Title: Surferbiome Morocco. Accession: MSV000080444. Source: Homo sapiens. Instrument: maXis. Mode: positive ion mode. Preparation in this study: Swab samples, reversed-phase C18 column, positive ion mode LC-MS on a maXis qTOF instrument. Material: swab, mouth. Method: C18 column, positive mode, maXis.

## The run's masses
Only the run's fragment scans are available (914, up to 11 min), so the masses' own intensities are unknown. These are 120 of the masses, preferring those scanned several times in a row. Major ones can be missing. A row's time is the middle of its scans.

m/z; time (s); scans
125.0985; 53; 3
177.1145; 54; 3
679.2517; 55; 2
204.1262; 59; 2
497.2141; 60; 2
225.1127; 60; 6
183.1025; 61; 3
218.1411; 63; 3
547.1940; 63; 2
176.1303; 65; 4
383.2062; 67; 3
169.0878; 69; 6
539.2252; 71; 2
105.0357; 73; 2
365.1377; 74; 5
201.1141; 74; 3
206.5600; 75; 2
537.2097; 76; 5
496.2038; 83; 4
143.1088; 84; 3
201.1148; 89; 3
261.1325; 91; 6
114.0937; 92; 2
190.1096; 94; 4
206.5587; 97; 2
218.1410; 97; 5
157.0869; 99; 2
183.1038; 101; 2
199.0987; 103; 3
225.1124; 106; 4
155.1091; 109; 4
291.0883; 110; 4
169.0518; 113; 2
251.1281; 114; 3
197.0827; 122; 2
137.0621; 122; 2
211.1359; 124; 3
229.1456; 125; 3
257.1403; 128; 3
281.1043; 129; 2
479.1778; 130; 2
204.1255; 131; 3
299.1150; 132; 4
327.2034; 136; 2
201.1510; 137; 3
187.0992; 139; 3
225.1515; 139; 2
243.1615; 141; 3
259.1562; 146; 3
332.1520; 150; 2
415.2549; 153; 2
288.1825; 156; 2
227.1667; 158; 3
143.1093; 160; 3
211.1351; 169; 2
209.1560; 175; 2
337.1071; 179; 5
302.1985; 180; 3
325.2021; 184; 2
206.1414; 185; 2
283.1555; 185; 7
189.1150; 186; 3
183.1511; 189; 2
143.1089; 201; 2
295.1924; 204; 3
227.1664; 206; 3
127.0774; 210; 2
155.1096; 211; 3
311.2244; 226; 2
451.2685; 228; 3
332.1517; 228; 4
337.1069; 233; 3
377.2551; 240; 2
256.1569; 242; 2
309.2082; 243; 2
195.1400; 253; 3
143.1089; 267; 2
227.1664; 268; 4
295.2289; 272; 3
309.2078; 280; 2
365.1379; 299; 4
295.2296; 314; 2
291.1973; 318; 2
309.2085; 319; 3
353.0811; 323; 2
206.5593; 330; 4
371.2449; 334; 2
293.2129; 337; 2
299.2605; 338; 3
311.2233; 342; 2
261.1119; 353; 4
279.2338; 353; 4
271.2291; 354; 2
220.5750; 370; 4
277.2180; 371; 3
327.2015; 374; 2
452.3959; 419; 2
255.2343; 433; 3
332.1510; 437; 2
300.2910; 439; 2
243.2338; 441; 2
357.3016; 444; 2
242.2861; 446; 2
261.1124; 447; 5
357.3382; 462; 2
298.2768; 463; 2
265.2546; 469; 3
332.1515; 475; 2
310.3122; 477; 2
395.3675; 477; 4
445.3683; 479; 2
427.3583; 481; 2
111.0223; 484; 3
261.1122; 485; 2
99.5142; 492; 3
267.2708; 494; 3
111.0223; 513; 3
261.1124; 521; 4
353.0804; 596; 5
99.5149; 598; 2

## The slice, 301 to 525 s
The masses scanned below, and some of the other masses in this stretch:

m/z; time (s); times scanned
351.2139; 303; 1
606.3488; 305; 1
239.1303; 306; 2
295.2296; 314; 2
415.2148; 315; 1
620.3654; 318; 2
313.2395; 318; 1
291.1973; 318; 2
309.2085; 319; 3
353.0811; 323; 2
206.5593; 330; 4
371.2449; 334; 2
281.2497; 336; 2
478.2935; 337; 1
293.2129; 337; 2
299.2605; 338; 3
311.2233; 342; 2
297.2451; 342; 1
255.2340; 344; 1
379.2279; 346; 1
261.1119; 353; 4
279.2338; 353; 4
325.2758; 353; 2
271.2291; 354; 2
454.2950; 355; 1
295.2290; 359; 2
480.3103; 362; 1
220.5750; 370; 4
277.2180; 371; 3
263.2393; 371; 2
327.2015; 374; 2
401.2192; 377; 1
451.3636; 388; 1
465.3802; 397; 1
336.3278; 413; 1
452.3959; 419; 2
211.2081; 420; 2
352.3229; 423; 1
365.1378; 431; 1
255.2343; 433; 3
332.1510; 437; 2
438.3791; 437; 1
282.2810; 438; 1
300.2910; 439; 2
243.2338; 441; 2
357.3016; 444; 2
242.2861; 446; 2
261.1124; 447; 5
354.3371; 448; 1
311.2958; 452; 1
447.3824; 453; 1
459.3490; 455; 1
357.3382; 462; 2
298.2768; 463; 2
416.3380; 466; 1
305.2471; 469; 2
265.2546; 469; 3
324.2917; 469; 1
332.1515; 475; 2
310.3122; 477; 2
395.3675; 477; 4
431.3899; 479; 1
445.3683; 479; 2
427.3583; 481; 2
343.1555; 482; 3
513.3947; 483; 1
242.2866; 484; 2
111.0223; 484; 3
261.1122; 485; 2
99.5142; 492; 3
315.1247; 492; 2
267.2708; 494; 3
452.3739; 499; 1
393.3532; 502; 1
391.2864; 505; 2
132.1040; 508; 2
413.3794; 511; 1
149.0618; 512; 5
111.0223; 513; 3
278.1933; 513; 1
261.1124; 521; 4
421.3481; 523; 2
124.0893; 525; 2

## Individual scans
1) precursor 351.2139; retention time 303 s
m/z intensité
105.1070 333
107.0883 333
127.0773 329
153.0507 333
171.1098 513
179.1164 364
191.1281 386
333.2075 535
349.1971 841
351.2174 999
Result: Ion formula probably C18H32NaO5+. This ion alone may not settle the call. Much of the strong signal is not assigned to this ion.

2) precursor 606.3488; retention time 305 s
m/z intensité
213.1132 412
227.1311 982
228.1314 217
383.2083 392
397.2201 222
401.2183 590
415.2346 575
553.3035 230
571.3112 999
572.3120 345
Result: The ion is C29H52NO12+. Likely class: Glycerolipids.
Fragment ions:
  213.1132 C11H17O4+
  227.1311 C12H19O4+
  383.2083 C20H31O7+
  401.2183 C20H33O8+
  415.2346 C21H35O8+ loss of C8H17NO4
  553.3035 C29H45O10+ loss of 2 H2O + NH3
  571.3112 C29H47O11+ loss of H2O + NH3

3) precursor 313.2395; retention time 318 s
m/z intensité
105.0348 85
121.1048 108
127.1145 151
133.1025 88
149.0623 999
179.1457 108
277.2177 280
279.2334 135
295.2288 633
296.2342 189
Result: C18H33O4+; most likely C18H32O4 as [M+H]+. No structure assigned.
Fragment ions:
  105.0348 C7H5O+
  127.1145 C8H15O+ loss of C10H18O3
  133.1025 C10H13+
  149.0623 C9H9O2+
  179.1457 C12H19O+ loss of C6H14O3
  277.2177 C18H29O2+ loss of 2 H2O
  295.2288 C18H31O3+ loss of H2O

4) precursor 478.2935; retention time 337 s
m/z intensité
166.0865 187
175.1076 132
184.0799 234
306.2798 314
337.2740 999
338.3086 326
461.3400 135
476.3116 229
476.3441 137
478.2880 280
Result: lysophosphatidylethanolamine; LPE 18:2; C23H44NO7P; [M+H]+.
Fragment ions:
  166.0865 C9H12NO2+
  306.2798 C20H36NO+ loss of C3H9O6P
  337.2740 C21H37O3+ loss of C2H8NO4P
  338.3086 C21H40NO2+ loss of C2H5O5P

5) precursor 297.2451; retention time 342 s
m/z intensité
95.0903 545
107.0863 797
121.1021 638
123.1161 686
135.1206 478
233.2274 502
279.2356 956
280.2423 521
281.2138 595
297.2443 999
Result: The ion is C18H33O3+. Much of the strong signal is not assigned to this ion.

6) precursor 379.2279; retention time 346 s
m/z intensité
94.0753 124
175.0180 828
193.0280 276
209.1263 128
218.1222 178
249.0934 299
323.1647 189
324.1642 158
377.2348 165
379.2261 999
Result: Neutral losses: C4H8 to 323.1647. No formula scored well. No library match.

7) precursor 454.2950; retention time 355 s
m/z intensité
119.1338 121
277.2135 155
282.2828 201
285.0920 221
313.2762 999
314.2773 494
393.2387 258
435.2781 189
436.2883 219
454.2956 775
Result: LPE 16:0, C21H44NO7P, [M+H]+; lysophosphatidylethanolamine by its class-specific fragments.
Fragment ions:
  282.2828 C18H36NO+ loss of C3H9O6P
  313.2762 C19H37O3+ loss of C2H8NO4P
  436.2883 C21H43NO6P+ loss of H2O
  454.2956 C21H45NO7P+ precursor

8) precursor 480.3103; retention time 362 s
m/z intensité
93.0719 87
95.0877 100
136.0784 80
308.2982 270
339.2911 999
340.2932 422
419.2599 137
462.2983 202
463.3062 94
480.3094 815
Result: Lipid: LPE 18:1 (C23H46NO7P, [M+H]+). Double-bond position and branching are not determined.
Fragment ions:
  93.0719 C7H9+
  95.0877 C7H11+
  136.0784 C8H10NO+
  308.2982 C20H38NO+ loss of C3H9O6P
  339.2911 C21H39O3+ loss of C2H8NO4P
  419.2599 C21H40O6P+ loss of C2H7NO
  462.2983 C23H45NO6P+ loss of H2O
  480.3094 C23H47NO7P+ precursor

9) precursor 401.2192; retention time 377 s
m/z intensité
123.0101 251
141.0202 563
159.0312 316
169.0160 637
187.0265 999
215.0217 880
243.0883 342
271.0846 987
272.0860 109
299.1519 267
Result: C20H33O8+; most likely C20H32O8 as [M+H]+. No structure assigned.
Fragment ions:
  141.0202 C6H5O4+
  159.0312 C6H7O5+
  169.0160 C7H5O5+
  187.0265 C7H7O6+
  215.0217 C8H7O7+ loss of C12H26O
  243.0883 C11H15O6+ loss of C9H18O2
  271.0846 C12H15O7+ loss of C8H18O
  299.1519 C15H23O6+ loss of C5H10O2

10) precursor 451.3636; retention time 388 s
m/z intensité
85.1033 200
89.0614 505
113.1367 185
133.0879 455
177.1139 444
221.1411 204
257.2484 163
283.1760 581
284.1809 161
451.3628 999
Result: C24H51O7+; most likely C24H50O7 as [M+H]+. No structure assigned. Likely class: Organooxygen compounds.
Chance of each structure for C24H50O7 [M+H]+:
  0.46 Hexaethylene glycol monododecyl ether, CCCCCCCCCCCCOCCOCCOCCOCCOCCOCCO
  0.54 not listed
Fragment ions:
  85.1033 C6H13+
  257.2484 C16H33O2+ loss of C8H18O5
  283.1760 C12H27O7+ loss of C12H24
  451.3628 C24H51O7+ precursor

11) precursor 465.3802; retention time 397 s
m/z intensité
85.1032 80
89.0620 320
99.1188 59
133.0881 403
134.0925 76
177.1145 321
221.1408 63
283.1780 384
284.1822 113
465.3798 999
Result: C25H53O7+; most likely C25H52O7 as [M+H]+. No structure assigned.
Chance of each structure for C25H52O7 [M+H]+:
  0.34 CCCCCCCCCCCCCOCCOCCOCCOCCOCCOCCO
  0.13 CC(C)CCCCCCCCCCOCCOCCOCCOCCOCCOCCO
  0.53 not listed
Fragment ions:
  85.1032 C6H13+
  99.1188 C7H15+
  283.1780 C12H27O7+ loss of C13H26
  465.3798 C25H53O7+ precursor

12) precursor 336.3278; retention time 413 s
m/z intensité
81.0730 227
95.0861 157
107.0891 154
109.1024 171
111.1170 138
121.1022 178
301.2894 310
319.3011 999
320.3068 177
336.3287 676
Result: A weak lead: FA 22:2 amide, C22H41NO, [M+H]+.
Fragment ions:
  95.0861 C7H11+
  109.1024 C8H13+
  111.1170 C8H15+
  121.1022 C9H13+
  301.2894 C22H37+ loss of H2O + NH3
  319.3011 C22H39O+ loss of NH3
  336.3287 C22H42NO+ precursor

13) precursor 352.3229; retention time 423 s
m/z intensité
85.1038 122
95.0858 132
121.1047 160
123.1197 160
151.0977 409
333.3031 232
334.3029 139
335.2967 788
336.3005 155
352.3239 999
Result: Ion formula probably C22H42NO2+.
Fragment ions:
  95.0858 C7H11+
  335.2967 C22H39O2+ loss of NH3
  352.3239 C22H42NO2+ precursor

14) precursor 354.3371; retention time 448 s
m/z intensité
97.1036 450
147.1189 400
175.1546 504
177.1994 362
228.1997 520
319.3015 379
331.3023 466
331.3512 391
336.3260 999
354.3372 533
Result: Ion formula probably C22H44NO2+. The call may need more than this one scan.

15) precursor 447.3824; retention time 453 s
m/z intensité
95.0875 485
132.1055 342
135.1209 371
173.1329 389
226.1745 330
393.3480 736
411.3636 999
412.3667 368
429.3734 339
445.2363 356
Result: Neutral losses: H2O to 429.3734, 2 H2O to 411.3636, 3 H2O to 393.3480. Low-mass fragments fit 95.0875 C7H11+. Tentative formulas, best first: C24H51N2O5+ 0.09. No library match.

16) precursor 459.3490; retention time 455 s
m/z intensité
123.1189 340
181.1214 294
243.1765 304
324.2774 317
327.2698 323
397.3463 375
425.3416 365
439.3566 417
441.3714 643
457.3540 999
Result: Ion formula probably C29H47O4+. This ion alone may not settle the call.

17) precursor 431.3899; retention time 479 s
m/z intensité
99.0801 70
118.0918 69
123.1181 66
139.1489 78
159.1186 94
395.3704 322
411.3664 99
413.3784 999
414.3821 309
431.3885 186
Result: C29H51O2+; most likely C29H50O2 as [M+H]+. No structure assigned.
Chance of each structure for C29H50O2 [M+H]+:
  0.19 Ikshusterol, CCC(CCC(C)C1CCC2C3C(O)C=C4CC(O)CCC4(C)C3CCC12C)C(C)C
  0.12 Stigmast-4-ene-3,6-diol, CCC(CCC(C)C1CCC2C3CC(O)C4=CC(O)CCC4(C)C3CCC12C)C(C)C
  0.06 CCC(CCC(C)C1CCC2C3CCC4CC(O)CCC4(C)C34OC4CC12C)C(C)C
  0.63 not listed
Fragment ions:
  99.0801 C6H11O+
  123.1181 C9H15+
  139.1489 C10H19+
  159.1186 C12H15+
  395.3704 C29H47+ loss of 2 H2O
  413.3784 C29H49O+ loss of H2O
  431.3885 C29H51O2+ precursor

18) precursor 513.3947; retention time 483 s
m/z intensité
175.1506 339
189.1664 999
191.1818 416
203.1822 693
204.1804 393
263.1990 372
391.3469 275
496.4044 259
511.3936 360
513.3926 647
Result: Ion formula probably C33H53O4+.

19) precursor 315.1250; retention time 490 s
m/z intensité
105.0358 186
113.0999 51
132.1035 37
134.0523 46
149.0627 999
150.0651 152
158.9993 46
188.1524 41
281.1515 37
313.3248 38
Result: Likely Diethylene glycol dibenzoate, O=C(OCCOCCOC(=O)c1ccccc1)c1ccccc1 (C18H18O5, [M+H]+). A better scan would help confirm this.
Chance of each structure for C18H18O5 [M+H]+:
  0.83 Diethylene glycol dibenzoate, O=C(OCCOCCOC(=O)c1ccccc1)c1ccccc1
  0.17 not listed
Fragment ions:
  105.0358 C7H5O+ benzoyl
  149.0627 C9H9O2+ loss of C9H10O3

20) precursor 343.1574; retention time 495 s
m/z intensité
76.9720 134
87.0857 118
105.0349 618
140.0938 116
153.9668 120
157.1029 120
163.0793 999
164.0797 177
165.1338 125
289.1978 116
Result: Ion formula probably C20H23O5+. Much of the strong signal is not assigned to this ion.

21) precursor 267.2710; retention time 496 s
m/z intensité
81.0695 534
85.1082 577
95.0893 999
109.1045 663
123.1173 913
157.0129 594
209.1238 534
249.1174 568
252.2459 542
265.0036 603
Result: The ion is C18H35O+. A better scan would help confirm this. Much of the strong signal is not assigned to this ion.

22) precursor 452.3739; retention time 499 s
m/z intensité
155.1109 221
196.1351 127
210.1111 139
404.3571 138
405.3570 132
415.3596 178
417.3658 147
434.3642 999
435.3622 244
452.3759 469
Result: Ion formula probably C27H50NO4+. The call may need more than this one scan.
Fragment ions:
  196.1351 C11H18NO2+
  404.3571 C26H46NO2+ loss of CH4O2
  434.3642 C27H48NO3+ loss of H2O
  452.3759 C27H50NO4+ precursor

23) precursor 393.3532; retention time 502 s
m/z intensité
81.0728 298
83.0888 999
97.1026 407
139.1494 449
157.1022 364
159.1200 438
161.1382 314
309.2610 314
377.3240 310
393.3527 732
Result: Low-mass fragments fit 139.1494 C10H19+, 97.1026 C7H13+. No formula scored well. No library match.

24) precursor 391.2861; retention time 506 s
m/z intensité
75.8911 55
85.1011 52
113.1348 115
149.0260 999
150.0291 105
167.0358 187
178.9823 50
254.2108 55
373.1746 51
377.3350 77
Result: C24H39O4+; most likely C24H38O4 as [M+H]+. No structure assigned.
Fragment ions:
  85.1011 C6H13+
  113.1348 C8H17+
  149.0260 C8H5O3+
  167.0358 C8H7O4+

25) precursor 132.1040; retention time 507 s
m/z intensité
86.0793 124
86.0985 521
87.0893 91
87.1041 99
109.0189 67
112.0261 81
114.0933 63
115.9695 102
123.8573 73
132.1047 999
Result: Neutral losses: H2O to 114.0933, CH2O2 to 86.0985. Tentative formulas, best first: C6H14NO2+ 0.54. The first would be C6H13NO2 as [M+H]+. Under C6H14NO2+: assigned ions: 114.0933 C6H12NO+, 86.0985 C5H12N+. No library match.

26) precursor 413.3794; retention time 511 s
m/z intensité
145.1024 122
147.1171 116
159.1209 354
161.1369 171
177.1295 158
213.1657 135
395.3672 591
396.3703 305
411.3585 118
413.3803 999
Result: The ion is C29H49O+.
Fragment ions:
  145.1024 C11H13+
  147.1171 C11H15+
  177.1295 C12H17O+
  213.1657 C16H21+
  395.3672 C29H47+ loss of H2O
  413.3803 C29H49O+ precursor

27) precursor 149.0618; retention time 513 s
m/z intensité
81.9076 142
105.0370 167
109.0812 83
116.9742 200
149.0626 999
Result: The ion is C9H9O2+. A better scan would help confirm this.

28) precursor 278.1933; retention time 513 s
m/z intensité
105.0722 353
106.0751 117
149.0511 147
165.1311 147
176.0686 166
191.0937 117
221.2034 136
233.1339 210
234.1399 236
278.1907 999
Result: Ion formula probably C20H24N+.

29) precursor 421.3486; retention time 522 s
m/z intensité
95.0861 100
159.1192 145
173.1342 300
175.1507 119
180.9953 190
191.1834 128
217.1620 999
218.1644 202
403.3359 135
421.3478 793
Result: Ion formula probably C30H45O+.
Fragment ions:
  95.0861 C7H11+
  159.1192 C12H15+
  173.1342 C13H17+
  175.1507 C13H19+
  217.1620 C15H21O+
  403.3359 C30H43+ loss of H2O
  421.3478 C30H45O+ precursor

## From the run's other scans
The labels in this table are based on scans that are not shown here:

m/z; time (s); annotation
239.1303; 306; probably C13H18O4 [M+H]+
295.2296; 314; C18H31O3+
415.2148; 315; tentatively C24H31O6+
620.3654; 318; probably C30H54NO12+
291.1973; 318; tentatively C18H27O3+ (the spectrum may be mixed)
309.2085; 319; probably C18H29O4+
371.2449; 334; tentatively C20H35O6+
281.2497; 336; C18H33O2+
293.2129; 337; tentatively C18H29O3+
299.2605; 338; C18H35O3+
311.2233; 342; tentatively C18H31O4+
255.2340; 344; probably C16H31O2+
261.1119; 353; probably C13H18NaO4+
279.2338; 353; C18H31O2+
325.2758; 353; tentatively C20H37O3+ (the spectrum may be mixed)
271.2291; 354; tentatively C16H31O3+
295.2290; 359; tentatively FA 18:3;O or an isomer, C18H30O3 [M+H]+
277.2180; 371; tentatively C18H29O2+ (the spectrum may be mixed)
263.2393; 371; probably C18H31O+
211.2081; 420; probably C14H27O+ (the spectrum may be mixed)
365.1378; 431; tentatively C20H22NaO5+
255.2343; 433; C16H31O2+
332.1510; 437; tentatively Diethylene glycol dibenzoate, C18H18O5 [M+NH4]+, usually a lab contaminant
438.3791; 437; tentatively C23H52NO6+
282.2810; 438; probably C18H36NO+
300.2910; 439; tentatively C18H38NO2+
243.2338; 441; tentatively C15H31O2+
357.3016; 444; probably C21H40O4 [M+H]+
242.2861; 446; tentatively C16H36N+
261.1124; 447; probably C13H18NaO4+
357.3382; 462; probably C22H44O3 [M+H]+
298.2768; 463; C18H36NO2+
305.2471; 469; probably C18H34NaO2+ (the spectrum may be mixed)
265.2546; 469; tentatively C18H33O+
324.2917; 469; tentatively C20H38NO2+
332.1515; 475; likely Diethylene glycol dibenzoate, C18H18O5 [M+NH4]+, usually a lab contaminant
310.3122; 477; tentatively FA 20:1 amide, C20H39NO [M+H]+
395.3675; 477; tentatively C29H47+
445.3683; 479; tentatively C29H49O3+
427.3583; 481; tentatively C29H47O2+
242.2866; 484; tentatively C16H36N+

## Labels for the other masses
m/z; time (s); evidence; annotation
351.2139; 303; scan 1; tentatively C18H32NaO5+ (the spectrum may be mixed)
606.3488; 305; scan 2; C29H52NO12+
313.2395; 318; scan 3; probably C18H32O4 [M+H]+
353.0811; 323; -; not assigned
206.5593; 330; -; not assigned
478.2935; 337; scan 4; LPE 18:2, C23H44NO7P [M+H]+
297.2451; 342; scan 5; probably C18H33O3+ (the spectrum may be mixed)
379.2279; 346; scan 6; not assigned
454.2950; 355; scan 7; LPE 16:0, C21H44NO7P [M+H]+
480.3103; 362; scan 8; LPE 18:1, C23H46NO7P [M+H]+
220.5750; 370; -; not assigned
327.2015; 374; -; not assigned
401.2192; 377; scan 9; probably C20H32O8 [M+H]+
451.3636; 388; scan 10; probably C24H50O7 [M+H]+
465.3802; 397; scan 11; probably C25H52O7 [M+H]+
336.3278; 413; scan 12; tentatively FA 22:2 amide, C22H41NO [M+H]+, usually a lab contaminant
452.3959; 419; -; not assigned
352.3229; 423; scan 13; tentatively C22H42NO2+
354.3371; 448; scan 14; tentatively C22H44NO2+
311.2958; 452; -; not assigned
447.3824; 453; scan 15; not assigned
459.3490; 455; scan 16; tentatively C29H47O4+
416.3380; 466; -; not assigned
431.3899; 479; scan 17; probably C29H50O2 [M+H]+
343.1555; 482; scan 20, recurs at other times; tentatively C20H23O5+ (the spectrum may be mixed) (perhaps background, or a peak's tail)
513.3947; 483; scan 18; tentatively C33H53O4+
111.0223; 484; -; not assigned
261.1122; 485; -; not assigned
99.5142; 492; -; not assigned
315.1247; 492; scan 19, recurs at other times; likely Diethylene glycol dibenzoate, C18H18O5 [M+H]+, usually a lab contaminant (perhaps background, or a peak's tail)
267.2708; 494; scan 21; probably C18H35O+ (the spectrum may be mixed)
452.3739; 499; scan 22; tentatively C27H50NO4+
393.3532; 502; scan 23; not assigned
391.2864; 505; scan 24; probably C24H38O4 [M+H]+
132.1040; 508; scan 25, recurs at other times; not assigned (perhaps background, or a peak's tail)
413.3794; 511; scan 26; C29H49O+
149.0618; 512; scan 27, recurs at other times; probably C9H9O2+ (perhaps background, or a peak's tail)
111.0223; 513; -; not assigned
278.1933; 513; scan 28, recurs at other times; tentatively C20H24N+ (perhaps background, or a peak's tail)
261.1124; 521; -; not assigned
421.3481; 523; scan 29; tentatively C30H45O+
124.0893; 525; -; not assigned